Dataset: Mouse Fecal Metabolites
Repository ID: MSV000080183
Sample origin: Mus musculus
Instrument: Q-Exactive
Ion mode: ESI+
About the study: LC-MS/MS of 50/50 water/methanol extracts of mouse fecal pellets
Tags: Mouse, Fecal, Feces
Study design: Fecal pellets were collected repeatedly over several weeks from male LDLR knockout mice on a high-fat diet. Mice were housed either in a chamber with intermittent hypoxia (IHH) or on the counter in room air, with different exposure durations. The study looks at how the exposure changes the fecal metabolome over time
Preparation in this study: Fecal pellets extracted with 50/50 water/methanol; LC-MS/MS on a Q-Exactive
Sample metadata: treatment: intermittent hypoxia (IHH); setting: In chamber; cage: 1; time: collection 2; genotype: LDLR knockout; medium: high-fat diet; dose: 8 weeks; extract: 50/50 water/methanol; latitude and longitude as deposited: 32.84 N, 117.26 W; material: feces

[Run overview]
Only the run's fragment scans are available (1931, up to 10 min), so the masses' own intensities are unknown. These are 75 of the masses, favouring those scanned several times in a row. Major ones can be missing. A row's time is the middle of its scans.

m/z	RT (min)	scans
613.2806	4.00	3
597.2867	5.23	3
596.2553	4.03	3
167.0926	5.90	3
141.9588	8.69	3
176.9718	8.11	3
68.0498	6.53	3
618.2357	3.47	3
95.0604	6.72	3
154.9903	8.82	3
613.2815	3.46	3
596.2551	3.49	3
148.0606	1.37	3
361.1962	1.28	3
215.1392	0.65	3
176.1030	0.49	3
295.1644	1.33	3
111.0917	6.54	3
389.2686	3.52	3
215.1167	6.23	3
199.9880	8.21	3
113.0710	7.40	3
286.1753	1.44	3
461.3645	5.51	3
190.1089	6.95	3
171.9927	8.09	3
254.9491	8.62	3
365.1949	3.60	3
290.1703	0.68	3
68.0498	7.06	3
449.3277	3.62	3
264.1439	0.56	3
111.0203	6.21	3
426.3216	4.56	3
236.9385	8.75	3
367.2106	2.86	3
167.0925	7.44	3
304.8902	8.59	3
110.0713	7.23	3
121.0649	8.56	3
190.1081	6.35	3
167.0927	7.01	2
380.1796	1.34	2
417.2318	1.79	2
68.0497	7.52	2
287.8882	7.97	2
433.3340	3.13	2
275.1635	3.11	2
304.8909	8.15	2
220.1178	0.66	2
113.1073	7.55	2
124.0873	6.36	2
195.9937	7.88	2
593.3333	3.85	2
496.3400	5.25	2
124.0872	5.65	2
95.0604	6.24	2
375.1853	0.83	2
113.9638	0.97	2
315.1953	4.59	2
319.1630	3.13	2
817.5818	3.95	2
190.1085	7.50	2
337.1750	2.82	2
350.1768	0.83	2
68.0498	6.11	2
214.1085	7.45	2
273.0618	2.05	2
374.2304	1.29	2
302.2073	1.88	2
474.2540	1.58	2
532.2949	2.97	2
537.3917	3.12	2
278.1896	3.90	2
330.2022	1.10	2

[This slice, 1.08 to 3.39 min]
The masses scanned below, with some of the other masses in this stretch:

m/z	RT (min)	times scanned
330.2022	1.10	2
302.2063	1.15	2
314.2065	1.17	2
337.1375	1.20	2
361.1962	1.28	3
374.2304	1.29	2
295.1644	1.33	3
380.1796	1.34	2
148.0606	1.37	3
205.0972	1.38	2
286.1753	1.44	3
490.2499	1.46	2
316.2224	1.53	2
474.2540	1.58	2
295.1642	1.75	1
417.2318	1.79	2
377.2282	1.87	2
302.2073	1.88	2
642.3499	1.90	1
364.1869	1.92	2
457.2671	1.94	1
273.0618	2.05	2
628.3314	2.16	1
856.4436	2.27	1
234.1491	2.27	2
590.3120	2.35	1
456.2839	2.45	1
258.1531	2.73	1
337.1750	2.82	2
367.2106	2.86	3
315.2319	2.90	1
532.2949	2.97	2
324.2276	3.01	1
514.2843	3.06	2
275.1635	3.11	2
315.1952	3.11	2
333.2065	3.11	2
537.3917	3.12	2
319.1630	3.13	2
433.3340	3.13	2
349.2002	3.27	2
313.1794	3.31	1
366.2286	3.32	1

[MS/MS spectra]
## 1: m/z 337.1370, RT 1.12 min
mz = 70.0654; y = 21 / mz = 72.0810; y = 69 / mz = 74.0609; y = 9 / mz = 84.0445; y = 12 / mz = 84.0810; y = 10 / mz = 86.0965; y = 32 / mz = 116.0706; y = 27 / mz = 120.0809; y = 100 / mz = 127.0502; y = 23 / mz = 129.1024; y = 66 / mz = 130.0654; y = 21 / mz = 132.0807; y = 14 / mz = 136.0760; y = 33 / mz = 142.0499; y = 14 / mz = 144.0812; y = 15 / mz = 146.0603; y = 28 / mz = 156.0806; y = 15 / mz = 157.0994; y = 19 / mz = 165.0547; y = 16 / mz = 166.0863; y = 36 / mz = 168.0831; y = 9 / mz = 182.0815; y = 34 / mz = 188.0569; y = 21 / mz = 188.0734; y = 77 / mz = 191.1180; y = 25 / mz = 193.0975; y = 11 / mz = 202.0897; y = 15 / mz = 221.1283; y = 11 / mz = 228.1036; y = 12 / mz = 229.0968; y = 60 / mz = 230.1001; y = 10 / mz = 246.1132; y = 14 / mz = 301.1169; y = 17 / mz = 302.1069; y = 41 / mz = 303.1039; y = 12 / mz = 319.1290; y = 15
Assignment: C16H21N2O6+; most likely C16H20N2O6 as [M+H]+. No structure assigned.
Peak formulas, by exact mass: 70.0654 C4H8N+; 72.0810 C4H10N+; 74.0609 C3H8NO+; 84.0445 C4H6NO+; 84.0810 C5H10N+; 86.0965 C5H12N+; 116.0706 C5H10NO2+; 120.0809 C8H10N+; 127.0502 C5H7N2O2+; 129.1024 C6H13N2O+; 130.0654 C9H8N+; 132.0807 C9H10N+; 136.0760 C8H10NO+; 142.0499 C6H8NO3+; 144.0812 C10H10N+; 146.0603 C9H8NO+; 156.0806 C11H10N+; 165.0547 C9H9O3+; 166.0863 C9H12NO2+; 182.0815 C9H12NO3+; 188.0569 C10H8N2O2+•; 191.1180 C11H15N2O+; 193.0975 C10H13N2O2+; 221.1283 C12H17N2O2+; 228.1036 C14H14NO2+; 229.0968 C13H13N2O2+; 246.1132 C14H16NO3+ (C2H5NO3 lost); 301.1169 C16H17N2O4+ (2 H2O lost); 319.1290 C16H19N2O5+ (H2O lost)

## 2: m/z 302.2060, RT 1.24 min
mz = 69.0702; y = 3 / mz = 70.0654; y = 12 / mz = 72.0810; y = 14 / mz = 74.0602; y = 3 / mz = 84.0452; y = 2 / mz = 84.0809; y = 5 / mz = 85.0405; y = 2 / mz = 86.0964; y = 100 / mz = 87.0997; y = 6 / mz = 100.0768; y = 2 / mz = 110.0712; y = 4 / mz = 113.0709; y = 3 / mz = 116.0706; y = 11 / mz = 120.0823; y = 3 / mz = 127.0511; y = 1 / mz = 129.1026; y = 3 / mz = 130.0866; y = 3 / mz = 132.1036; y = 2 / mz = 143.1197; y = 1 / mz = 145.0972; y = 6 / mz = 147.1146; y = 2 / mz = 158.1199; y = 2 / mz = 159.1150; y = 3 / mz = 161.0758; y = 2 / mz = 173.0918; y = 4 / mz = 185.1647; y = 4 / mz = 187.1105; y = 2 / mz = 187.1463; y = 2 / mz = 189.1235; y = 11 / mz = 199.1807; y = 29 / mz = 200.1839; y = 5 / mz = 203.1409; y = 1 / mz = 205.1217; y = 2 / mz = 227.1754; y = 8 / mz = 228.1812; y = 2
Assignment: Level 3: related to the [M+H]+ ion of H-Leu-Ile-OH, CCC(C)C(NC(=O)C(N)CC(C)C)C(=O)O, with +C2H3NO (+57.0215 Da). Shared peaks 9, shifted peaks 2. Likely C14H27N3O4, observed as [M+H]+. The link is tentative.
Peak formulas, by exact mass: 69.0702 C5H9+; 70.0654 C4H8N+; 72.0810 C4H10N+; 84.0809 C5H10N+; 86.0964 C5H12N+; 116.0706 C5H10NO2+; 129.1026 C6H13N2O+; 173.0918 C7H13N2O3+; 185.1647 C10H21N2O+; 189.1235 C8H17N2O3+; 199.1807 C11H23N2O+

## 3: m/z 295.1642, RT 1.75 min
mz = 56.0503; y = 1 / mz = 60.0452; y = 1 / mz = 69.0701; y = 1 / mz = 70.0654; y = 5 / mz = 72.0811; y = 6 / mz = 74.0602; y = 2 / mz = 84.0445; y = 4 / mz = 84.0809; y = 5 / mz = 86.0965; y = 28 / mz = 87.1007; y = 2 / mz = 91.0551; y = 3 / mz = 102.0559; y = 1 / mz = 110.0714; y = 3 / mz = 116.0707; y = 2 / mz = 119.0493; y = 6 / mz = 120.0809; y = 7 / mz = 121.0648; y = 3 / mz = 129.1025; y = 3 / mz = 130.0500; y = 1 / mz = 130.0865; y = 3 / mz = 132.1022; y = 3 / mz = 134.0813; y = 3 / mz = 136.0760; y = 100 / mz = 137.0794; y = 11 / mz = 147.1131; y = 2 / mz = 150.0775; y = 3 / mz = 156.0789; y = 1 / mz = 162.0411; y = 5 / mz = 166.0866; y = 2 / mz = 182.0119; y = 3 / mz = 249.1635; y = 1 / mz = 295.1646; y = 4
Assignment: H-Tyr-Ile-OH, CCC(C)C(NC(=O)C(N)Cc1ccc(O)cc1)C(=O)O or a close isomer (C15H22N2O4, [M+H]+).
Chance of each structure for C15H22N2O4 [M+H]+: H-Tyr-Ile-OH, CCC(C)C(NC(=O)C(N)Cc1ccc(O)cc1)C(=O)O: 0.16; H-Tyr-Leu-OH, CC(C)CC(NC(=O)C(N)Cc1ccc(O)cc1)C(=O)O: 0.09; none of these: 0.75
Peak formulas, by exact mass: 70.0654 C4H8N+; 72.0811 C4H10N+; 84.0445 C4H6NO+; 84.0809 C5H10N+; 86.0965 C5H12N+; 119.0493 C8H7O+; 120.0809 C8H10N+; 136.0760 C8H10NO+; 295.1646 C15H23N2O4+ (precursor)

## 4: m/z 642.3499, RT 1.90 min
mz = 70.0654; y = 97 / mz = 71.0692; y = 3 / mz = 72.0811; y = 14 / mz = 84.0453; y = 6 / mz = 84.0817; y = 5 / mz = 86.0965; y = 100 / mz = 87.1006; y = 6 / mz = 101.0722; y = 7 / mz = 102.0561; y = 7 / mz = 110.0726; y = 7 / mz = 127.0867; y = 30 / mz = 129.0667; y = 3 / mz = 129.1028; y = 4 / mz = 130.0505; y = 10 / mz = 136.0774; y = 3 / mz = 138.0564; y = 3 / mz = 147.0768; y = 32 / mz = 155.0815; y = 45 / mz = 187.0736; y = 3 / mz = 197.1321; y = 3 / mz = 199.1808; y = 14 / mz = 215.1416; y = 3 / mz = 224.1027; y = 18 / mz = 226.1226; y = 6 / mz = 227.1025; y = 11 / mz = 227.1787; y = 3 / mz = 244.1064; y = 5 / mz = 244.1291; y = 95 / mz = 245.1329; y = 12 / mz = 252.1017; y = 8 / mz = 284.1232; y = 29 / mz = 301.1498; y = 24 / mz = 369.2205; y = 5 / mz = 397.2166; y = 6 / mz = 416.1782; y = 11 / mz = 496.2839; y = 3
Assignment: C28H48N7O10+; most likely C28H47N7O10 as [M+H]+. No structure assigned. Class: Polypeptides.
Peak formulas, by exact mass: 70.0654 C4H8N+; 72.0811 C4H10N+; 84.0453 C4H6NO+; 84.0817 C5H10N+; 86.0965 C5H12N+; 102.0561 C4H8NO2+; 127.0867 C6H11N2O+; 130.0505 C5H8NO3+; 147.0768 C5H11N2O3+; 155.0815 C7H11N2O2+; 199.1808 C11H23N2O+; 224.1027 C10H14N3O3+; 226.1226 C15H16NO+; 227.1025 C10H15N2O4+; 252.1017 C16H14NO2+; 284.1232 C12H18N3O5+; 397.2166 C16H33N2O9+; 416.1782 C16H26N5O8+

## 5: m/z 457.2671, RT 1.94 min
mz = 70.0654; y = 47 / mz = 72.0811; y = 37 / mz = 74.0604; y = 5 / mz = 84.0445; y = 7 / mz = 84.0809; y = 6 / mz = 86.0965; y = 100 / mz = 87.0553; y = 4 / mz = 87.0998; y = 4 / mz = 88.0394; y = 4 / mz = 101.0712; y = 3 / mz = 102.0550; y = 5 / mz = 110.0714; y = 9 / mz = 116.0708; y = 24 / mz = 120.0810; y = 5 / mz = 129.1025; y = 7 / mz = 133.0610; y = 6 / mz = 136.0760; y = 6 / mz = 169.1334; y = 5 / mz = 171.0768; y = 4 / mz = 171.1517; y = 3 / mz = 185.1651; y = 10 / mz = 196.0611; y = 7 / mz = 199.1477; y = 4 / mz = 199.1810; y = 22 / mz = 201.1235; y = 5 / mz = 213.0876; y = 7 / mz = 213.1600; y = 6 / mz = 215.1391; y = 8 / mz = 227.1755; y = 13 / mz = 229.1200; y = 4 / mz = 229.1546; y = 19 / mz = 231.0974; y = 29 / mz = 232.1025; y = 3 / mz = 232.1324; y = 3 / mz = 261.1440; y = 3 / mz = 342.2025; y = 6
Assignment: C21H37N4O7+; most likely C21H36N4O7 as [M+H]+. No structure assigned.
Peak formulas, by exact mass: 70.0654 C4H8N+; 72.0811 C4H10N+; 74.0604 C3H8NO+; 84.0445 C4H6NO+; 84.0809 C5H10N+; 86.0965 C5H12N+; 102.0550 C4H8NO2+; 110.0714 C5H8N3+; 116.0708 C5H10NO2+; 120.0810 C8H10N+; 129.1025 C6H13N2O+; 133.0610 C4H9N2O3+; 136.0760 C8H10NO+; 169.1334 C9H17N2O+; 185.1651 C10H21N2O+; 196.0611 C9H10NO4+; 199.1810 C11H23N2O+; 201.1235 C9H17N2O3+; 213.0876 C9H13N2O4+; 213.1600 C11H21N2O2+; 215.1391 C10H19N2O3+; 227.1755 C12H23N2O2+; 229.1546 C11H21N2O3+; 231.0974 C9H15N2O5+; 342.2025 C16H28N3O5+

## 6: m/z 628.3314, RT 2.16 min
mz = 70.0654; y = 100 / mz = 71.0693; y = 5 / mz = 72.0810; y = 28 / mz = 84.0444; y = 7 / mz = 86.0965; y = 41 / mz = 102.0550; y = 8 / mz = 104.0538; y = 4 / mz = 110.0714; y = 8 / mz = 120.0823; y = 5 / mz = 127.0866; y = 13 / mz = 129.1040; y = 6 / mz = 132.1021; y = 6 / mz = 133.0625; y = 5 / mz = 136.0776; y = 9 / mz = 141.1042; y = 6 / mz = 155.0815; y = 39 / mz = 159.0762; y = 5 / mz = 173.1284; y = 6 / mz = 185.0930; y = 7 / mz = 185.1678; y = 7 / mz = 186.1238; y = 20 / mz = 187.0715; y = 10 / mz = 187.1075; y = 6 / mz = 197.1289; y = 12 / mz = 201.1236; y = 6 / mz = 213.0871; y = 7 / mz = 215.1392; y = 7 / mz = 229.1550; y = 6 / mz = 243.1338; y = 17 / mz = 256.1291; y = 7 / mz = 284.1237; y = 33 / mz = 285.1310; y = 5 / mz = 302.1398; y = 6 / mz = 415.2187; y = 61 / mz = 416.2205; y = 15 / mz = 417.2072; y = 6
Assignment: C27H46N7O10+; most likely C27H45N7O10 as [M+H]+. No structure assigned.
Peak formulas, by exact mass: 70.0654 C4H8N+; 72.0810 C4H10N+; 84.0444 C4H6NO+; 86.0965 C5H12N+; 102.0550 C4H8NO2+; 110.0714 C5H8N3+; 127.0866 C6H11N2O+; 132.1021 C6H14NO2+; 155.0815 C7H11N2O2+; 159.0762 C6H11N2O3+; 173.1284 C8H17N2O2+; 185.0930 C8H13N2O3+; 186.1238 C8H16N3O2+; 187.1075 C8H15N2O3+; 197.1289 C10H17N2O2+; 201.1236 C9H17N2O3+; 215.1392 C10H19N2O3+; 229.1550 C11H21N2O3+; 243.1338 C11H19N2O4+; 284.1237 C12H18N3O5+; 415.2187 C18H31N4O7+

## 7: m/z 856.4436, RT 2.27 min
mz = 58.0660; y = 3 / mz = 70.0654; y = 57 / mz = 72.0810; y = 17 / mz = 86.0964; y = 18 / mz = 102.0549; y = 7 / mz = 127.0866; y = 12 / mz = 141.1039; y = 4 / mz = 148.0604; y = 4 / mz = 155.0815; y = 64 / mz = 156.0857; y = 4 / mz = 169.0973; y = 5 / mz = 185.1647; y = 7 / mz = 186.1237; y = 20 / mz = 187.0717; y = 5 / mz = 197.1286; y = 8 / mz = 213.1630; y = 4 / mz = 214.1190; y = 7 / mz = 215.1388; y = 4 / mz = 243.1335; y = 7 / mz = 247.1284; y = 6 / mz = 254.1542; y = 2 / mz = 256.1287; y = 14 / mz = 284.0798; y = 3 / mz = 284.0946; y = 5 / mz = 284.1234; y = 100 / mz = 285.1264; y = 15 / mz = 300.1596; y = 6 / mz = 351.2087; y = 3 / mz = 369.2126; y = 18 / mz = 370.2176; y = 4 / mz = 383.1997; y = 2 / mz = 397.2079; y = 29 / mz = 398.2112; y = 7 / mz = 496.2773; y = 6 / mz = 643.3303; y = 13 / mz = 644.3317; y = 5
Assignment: C37H62N9O14+; most likely C37H61N9O14 as [M+H]+. No structure assigned.
Peak formulas, by exact mass: 70.0654 C4H8N+; 72.0810 C4H10N+; 86.0964 C5H12N+; 102.0549 C4H8NO2+; 127.0866 C6H11N2O+; 155.0815 C7H11N2O2+; 169.0973 C8H13N2O2+; 185.1647 C10H21N2O+; 186.1237 C8H16N3O2+; 197.1286 C10H17N2O2+; 214.1190 C9H16N3O3+; 243.1335 C11H19N2O4+; 247.1284 C10H19N2O5+; 256.1287 C11H18N3O4+; 300.1596 C18H22NO3+

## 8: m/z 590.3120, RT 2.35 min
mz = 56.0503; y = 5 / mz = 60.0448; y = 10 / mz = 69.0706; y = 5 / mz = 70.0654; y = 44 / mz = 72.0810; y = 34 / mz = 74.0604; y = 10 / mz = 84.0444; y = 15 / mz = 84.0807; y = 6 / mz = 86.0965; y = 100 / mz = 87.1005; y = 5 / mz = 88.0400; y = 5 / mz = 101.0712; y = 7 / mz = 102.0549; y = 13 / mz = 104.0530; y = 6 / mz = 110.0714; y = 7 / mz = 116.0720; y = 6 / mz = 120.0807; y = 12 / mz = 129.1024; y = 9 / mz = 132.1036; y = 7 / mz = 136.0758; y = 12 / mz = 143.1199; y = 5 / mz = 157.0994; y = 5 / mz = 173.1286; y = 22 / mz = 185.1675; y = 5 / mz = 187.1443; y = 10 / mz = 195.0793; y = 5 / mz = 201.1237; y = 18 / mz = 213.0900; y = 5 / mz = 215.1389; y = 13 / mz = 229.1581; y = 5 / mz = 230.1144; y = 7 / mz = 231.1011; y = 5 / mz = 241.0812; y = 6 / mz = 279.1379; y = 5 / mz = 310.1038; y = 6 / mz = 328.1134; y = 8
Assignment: Low-mass fragments fit 120.0807 C8H10N+, 102.0549 C4H8NO2+, 101.0712 C4H9N2O+, 86.0965 C5H12N+, 84.0807 C5H10N+, 84.0444 C4H6NO+, 74.0604 C3H8NO+, 72.0810 C4H10N+, 70.0654 C4H8N+, 69.0706 C5H9+, 60.0448 C2H6NO+.

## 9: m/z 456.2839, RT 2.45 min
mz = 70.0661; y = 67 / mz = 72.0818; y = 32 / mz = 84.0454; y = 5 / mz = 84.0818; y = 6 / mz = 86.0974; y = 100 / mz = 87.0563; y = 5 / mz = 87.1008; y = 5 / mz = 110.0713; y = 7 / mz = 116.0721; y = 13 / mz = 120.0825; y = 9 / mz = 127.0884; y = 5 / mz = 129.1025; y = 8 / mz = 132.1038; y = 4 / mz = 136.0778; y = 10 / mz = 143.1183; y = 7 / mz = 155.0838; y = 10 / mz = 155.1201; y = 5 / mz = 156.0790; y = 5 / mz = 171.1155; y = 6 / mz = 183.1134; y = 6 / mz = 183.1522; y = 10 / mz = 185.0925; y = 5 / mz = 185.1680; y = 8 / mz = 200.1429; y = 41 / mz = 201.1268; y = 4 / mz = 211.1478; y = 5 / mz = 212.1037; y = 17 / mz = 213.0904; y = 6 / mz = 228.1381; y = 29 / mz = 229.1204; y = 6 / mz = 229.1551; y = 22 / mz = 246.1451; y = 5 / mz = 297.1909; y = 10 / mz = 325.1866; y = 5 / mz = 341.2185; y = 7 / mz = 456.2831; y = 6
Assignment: C21H38N5O6+; most likely C21H37N5O6 as [M+H]+. No structure assigned.
Peak formulas, by exact mass: 70.0661 C4H8N+; 72.0818 C4H10N+; 84.0454 C4H6NO+; 84.0818 C5H10N+; 86.0974 C5H12N+; 87.0563 C3H7N2O+; 110.0713 C5H8N3+; 129.1025 C6H13N2O+; 143.1183 C7H15N2O+; 183.1134 C9H15N2O2+; 185.0925 C8H13N2O3+; 200.1429 C14H18N+; 201.1268 C14H17O+; 211.1478 C16H19+; 212.1037 C9H14N3O3+; 213.0904 C14H13O2+; 228.1381 C15H18NO+; 229.1551 C11H21N2O3+; 246.1451 C10H20N3O4+; 297.1909 C14H25N4O3+; 325.1866 C15H25N4O4+; 341.2185 C16H29N4O4+; 456.2831 C21H38N5O6+ (precursor)

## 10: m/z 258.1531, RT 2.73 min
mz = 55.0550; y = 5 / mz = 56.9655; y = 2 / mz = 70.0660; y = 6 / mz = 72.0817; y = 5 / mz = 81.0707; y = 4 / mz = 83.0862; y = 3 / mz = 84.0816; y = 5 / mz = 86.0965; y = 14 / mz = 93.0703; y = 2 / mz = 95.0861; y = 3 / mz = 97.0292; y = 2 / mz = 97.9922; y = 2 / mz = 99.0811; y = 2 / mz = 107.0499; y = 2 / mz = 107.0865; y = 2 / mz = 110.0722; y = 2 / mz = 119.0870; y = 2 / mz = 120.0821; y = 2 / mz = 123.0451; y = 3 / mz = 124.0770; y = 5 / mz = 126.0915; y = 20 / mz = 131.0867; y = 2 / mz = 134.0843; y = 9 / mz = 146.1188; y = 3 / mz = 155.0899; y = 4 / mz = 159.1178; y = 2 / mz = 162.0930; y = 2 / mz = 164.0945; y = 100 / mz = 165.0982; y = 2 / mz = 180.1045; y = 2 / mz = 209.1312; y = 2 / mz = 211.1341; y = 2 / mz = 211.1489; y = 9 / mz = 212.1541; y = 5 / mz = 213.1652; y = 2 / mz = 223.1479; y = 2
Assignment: Low-mass fragments fit 86.0965 C5H12N+, 84.0816 C5H10N+, 70.0660 C4H8N+.

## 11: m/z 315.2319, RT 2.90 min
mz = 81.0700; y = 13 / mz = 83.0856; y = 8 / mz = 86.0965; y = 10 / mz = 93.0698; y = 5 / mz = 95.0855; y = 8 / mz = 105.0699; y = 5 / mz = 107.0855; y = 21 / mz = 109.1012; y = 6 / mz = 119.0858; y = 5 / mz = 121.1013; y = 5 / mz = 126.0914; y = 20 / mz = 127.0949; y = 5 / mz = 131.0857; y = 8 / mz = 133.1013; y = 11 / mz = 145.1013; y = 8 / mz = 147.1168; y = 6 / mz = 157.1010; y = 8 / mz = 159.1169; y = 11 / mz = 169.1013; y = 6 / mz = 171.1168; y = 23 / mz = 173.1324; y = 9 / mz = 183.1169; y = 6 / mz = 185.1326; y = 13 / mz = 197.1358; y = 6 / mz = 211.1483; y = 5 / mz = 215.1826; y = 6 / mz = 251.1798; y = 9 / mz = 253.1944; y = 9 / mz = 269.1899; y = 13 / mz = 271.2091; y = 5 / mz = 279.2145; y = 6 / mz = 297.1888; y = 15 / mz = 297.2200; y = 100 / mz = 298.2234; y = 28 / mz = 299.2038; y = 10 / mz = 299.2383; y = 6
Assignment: The ion is best explained as C21H31O2+.
Peak formulas, by exact mass: 81.0700 C6H9+; 83.0856 C6H11+; 93.0698 C7H9+; 95.0855 C7H11+; 105.0699 C8H9+; 107.0855 C8H11+; 109.1012 C8H13+; 119.0858 C9H11+; 121.1013 C9H13+; 131.0857 C10H11+; 133.1013 C10H13+; 145.1013 C11H13+; 147.1168 C11H15+; 157.1010 C12H13+; 159.1169 C12H15+; 169.1013 C13H13+; 171.1168 C13H15+; 173.1324 C13H17+; 183.1169 C14H15+; 185.1326 C14H17+; 211.1483 C16H19+; 251.1798 C19H23+; 253.1944 C19H25+ (C2H6O2 lost); 269.1899 C19H25O+ (C2H6O lost); 297.2200 C21H29O+ (H2O lost)

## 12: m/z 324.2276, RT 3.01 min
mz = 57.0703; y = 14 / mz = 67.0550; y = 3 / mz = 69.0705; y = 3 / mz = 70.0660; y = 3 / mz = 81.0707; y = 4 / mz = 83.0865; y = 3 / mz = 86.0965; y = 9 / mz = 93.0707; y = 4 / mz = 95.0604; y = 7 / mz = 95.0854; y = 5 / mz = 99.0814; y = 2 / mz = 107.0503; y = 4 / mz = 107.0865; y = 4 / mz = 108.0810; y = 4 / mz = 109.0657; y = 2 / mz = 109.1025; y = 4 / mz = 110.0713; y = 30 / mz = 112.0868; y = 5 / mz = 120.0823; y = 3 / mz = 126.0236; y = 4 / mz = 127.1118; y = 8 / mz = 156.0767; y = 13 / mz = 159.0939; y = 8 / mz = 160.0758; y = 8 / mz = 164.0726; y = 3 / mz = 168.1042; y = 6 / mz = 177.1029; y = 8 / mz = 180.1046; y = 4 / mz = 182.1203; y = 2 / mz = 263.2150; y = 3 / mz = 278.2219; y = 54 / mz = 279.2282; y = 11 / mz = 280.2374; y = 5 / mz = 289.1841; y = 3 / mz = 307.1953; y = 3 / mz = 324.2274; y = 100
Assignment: C17H30N3O3+; most likely C17H29N3O3 as [M+H]+. No structure assigned. Class: Carboxylic acids and derivatives.
Chance of each structure for C17H29N3O3 [M+H]+: His-C11:0, CCCCCCCCCCC(=O)NC(Cc1ncc[nH]1)C(=O)O: 0.15; 3-(1H-imidazol-5-yl)-2-(undecanoylamino)propanoic acid, CCCCCCCCCCC(=O)NC(Cc1cnc[nH]1)C(=O)O (in silico): 0.03; none of these: 0.82
Peak formulas, by exact mass: 57.0703 C4H9+; 67.0550 C5H7+; 69.0705 C5H9+; 70.0660 C4H8N+; 81.0707 C6H9+; 83.0865 C6H11+; 86.0965 C5H12N+; 93.0707 C7H9+; 95.0604 C5H7N2+; 95.0854 C7H11+; 99.0814 C6H11O+; 107.0503 C7H7O+; 107.0865 C8H11+; 108.0810 C7H10N+; 109.0657 C7H9O+; 110.0713 C5H8N3+; 112.0868 C5H10N3+; 127.1118 C8H15O+; 156.0767 C6H10N3O2+; 160.0758 C10H10NO+; 177.1029 C10H13N2O+; 278.2219 C16H28N3O+ (CH2O2 lost); 280.2374 C16H30N3O+ (CO2 lost); 324.2274 C17H30N3O3+ (precursor)

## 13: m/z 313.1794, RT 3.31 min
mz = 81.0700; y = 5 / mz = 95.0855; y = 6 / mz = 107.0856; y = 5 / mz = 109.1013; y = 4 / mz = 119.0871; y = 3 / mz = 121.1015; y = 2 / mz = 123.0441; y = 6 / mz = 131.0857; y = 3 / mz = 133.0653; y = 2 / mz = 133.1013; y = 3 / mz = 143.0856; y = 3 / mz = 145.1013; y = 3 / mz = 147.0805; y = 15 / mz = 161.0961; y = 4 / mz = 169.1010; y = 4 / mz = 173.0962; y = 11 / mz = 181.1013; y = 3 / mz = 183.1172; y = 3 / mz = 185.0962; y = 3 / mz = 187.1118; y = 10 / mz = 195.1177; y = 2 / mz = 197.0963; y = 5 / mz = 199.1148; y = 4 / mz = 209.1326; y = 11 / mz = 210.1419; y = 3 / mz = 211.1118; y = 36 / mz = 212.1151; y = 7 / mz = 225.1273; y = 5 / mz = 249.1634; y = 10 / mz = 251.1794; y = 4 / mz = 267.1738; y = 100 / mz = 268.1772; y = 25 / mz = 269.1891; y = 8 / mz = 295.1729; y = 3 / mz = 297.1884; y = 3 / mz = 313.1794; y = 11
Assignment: Composition C20H25O3+; not identified further.
Peak formulas, by exact mass: 81.0700 C6H9+; 95.0855 C7H11+; 107.0856 C8H11+; 109.1013 C8H13+; 123.0441 C7H7O2+; 147.0805 C10H11O+; 161.0961 C11H13O+; 173.0962 C12H13O+; 187.1118 C13H15O+; 197.0963 C14H13O+; 209.1326 C16H17+; 211.1118 C15H15O+; 225.1273 C16H17O+ (C4H8O2 lost); 249.1634 C19H21+ (CH2O2 + H2O lost); 267.1738 C19H23O+ (CH2O2 lost); 269.1891 C19H25O+ (CO2 lost); 313.1794 C20H25O3+ (precursor)

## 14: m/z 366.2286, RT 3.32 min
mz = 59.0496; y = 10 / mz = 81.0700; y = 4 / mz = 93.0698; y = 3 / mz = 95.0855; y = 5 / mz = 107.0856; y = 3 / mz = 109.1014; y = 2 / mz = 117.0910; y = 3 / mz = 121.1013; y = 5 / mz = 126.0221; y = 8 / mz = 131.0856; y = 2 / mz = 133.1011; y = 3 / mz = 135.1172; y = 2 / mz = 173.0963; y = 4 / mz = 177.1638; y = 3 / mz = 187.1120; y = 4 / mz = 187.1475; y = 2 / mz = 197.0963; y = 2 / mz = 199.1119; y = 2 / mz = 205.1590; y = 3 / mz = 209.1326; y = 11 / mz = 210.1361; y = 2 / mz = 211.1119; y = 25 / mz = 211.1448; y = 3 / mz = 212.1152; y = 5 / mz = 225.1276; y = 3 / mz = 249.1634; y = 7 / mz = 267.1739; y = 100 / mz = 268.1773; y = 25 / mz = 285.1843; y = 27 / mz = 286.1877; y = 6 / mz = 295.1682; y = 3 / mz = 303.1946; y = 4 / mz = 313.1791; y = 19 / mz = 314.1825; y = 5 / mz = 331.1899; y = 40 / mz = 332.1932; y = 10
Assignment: C20H32NO5+; most likely C20H28O5 as [M+NH4]+. No structure assigned. Class: Prenol lipids.
Peak formulas, by exact mass: 59.0496 C3H7O+; 95.0855 C7H11+; 121.1013 C9H13+; 173.0963 C12H13O+; 187.1120 C13H15O+; 249.1634 C19H21+; 267.1739 C19H23O+; 285.1843 C19H25O2+; 313.1791 C20H25O3+ (2 H2O + NH3 lost); 331.1899 C20H27O4+ (H2O + NH3 lost)

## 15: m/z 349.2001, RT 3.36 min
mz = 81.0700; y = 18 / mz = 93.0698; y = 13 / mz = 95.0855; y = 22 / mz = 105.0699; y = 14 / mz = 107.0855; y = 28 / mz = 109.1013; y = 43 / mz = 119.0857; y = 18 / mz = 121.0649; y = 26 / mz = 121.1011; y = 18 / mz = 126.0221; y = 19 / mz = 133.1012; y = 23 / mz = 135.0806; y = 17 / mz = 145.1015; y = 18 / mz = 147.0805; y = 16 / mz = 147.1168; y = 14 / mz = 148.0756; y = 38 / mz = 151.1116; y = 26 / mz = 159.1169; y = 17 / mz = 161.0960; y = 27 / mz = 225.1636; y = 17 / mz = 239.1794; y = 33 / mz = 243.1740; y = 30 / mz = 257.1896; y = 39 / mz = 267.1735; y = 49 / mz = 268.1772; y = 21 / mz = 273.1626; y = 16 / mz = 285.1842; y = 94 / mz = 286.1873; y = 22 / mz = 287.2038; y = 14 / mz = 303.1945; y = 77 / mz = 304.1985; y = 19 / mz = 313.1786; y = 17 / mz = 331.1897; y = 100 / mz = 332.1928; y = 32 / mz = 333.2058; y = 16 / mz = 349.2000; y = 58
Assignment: Composition C20H29O5+; not identified further.
Peak formulas, by exact mass: 81.0700 C6H9+; 93.0698 C7H9+; 95.0855 C7H11+; 105.0699 C8H9+; 107.0855 C8H11+; 109.1013 C8H13+; 119.0857 C9H11+; 121.0649 C8H9O+; 121.1011 C9H13+; 133.1012 C10H13+; 135.0806 C9H11O+; 145.1015 C11H13+; 147.0805 C10H11O+; 147.1168 C11H15+; 151.1116 C10H15O+; 159.1169 C12H15+; 161.0960 C11H13O+; 225.1636 C17H21+; 239.1794 C18H23+; 243.1740 C17H23O+; 257.1896 C18H25O+ (C2H4O4 lost); 267.1735 C19H23O+; 285.1842 C19H25O2+ (CH2O2 + H2O lost); 303.1945 C19H27O3+ (CH2O2 lost); 313.1786 C20H25O3+ (2 H2O lost); 331.1897 C20H27O4+ (H2O lost); 349.2000 C20H29O5+ (precursor)

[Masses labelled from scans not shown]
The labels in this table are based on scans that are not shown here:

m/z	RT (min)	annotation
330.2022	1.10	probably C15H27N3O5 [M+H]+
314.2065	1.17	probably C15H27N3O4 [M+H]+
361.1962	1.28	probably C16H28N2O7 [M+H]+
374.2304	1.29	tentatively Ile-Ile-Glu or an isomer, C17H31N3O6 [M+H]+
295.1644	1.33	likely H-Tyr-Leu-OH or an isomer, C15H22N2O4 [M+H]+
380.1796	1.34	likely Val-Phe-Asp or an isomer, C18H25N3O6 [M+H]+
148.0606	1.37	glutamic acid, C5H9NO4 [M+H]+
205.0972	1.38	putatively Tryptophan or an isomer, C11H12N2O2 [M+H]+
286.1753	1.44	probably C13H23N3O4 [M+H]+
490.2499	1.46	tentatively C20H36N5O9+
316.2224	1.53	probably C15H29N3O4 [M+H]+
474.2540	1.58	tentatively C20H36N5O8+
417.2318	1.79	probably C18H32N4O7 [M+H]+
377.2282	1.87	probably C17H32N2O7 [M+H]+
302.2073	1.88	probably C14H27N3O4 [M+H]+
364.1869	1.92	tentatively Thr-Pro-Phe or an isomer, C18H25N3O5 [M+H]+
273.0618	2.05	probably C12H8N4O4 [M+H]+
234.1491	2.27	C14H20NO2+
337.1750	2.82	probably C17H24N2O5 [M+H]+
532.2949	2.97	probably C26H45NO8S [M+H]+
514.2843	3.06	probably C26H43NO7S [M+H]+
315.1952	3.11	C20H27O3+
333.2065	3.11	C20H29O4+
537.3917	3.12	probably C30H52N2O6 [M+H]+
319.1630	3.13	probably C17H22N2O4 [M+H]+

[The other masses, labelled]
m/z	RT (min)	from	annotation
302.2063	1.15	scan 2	probably C14H27N3O4 [M+H]+
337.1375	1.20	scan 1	probably C16H20N2O6 [M+H]+
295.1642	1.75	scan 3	H-Tyr-Ile-OH or an isomer, C15H22N2O4 [M+H]+
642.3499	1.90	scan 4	probably C28H47N7O10 [M+H]+
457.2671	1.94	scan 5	probably C21H36N4O7 [M+H]+
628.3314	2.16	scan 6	probably C27H45N7O10 [M+H]+
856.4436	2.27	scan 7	probably C37H61N9O14 [M+H]+
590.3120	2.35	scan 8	no label
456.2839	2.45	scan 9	probably C21H37N5O6 [M+H]+
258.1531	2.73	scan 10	no label
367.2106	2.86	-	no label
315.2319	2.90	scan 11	C21H31O2+
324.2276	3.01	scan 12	probably C17H29N3O3 [M+H]+
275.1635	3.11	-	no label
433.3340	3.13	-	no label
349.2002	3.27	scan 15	C20H29O5+
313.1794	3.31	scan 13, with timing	probably [M+H-2H2O]+ of the molecule that gives 366.2286 (C20H28O5)
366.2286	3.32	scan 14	probably C20H28O5 [M+NH4]+

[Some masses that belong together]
- At 3.32 min, 2 masses probably come from one molecule, C20H28O5: 366.2286 [M+NH4]+ and 313.1794 [M+H-2H2O]+.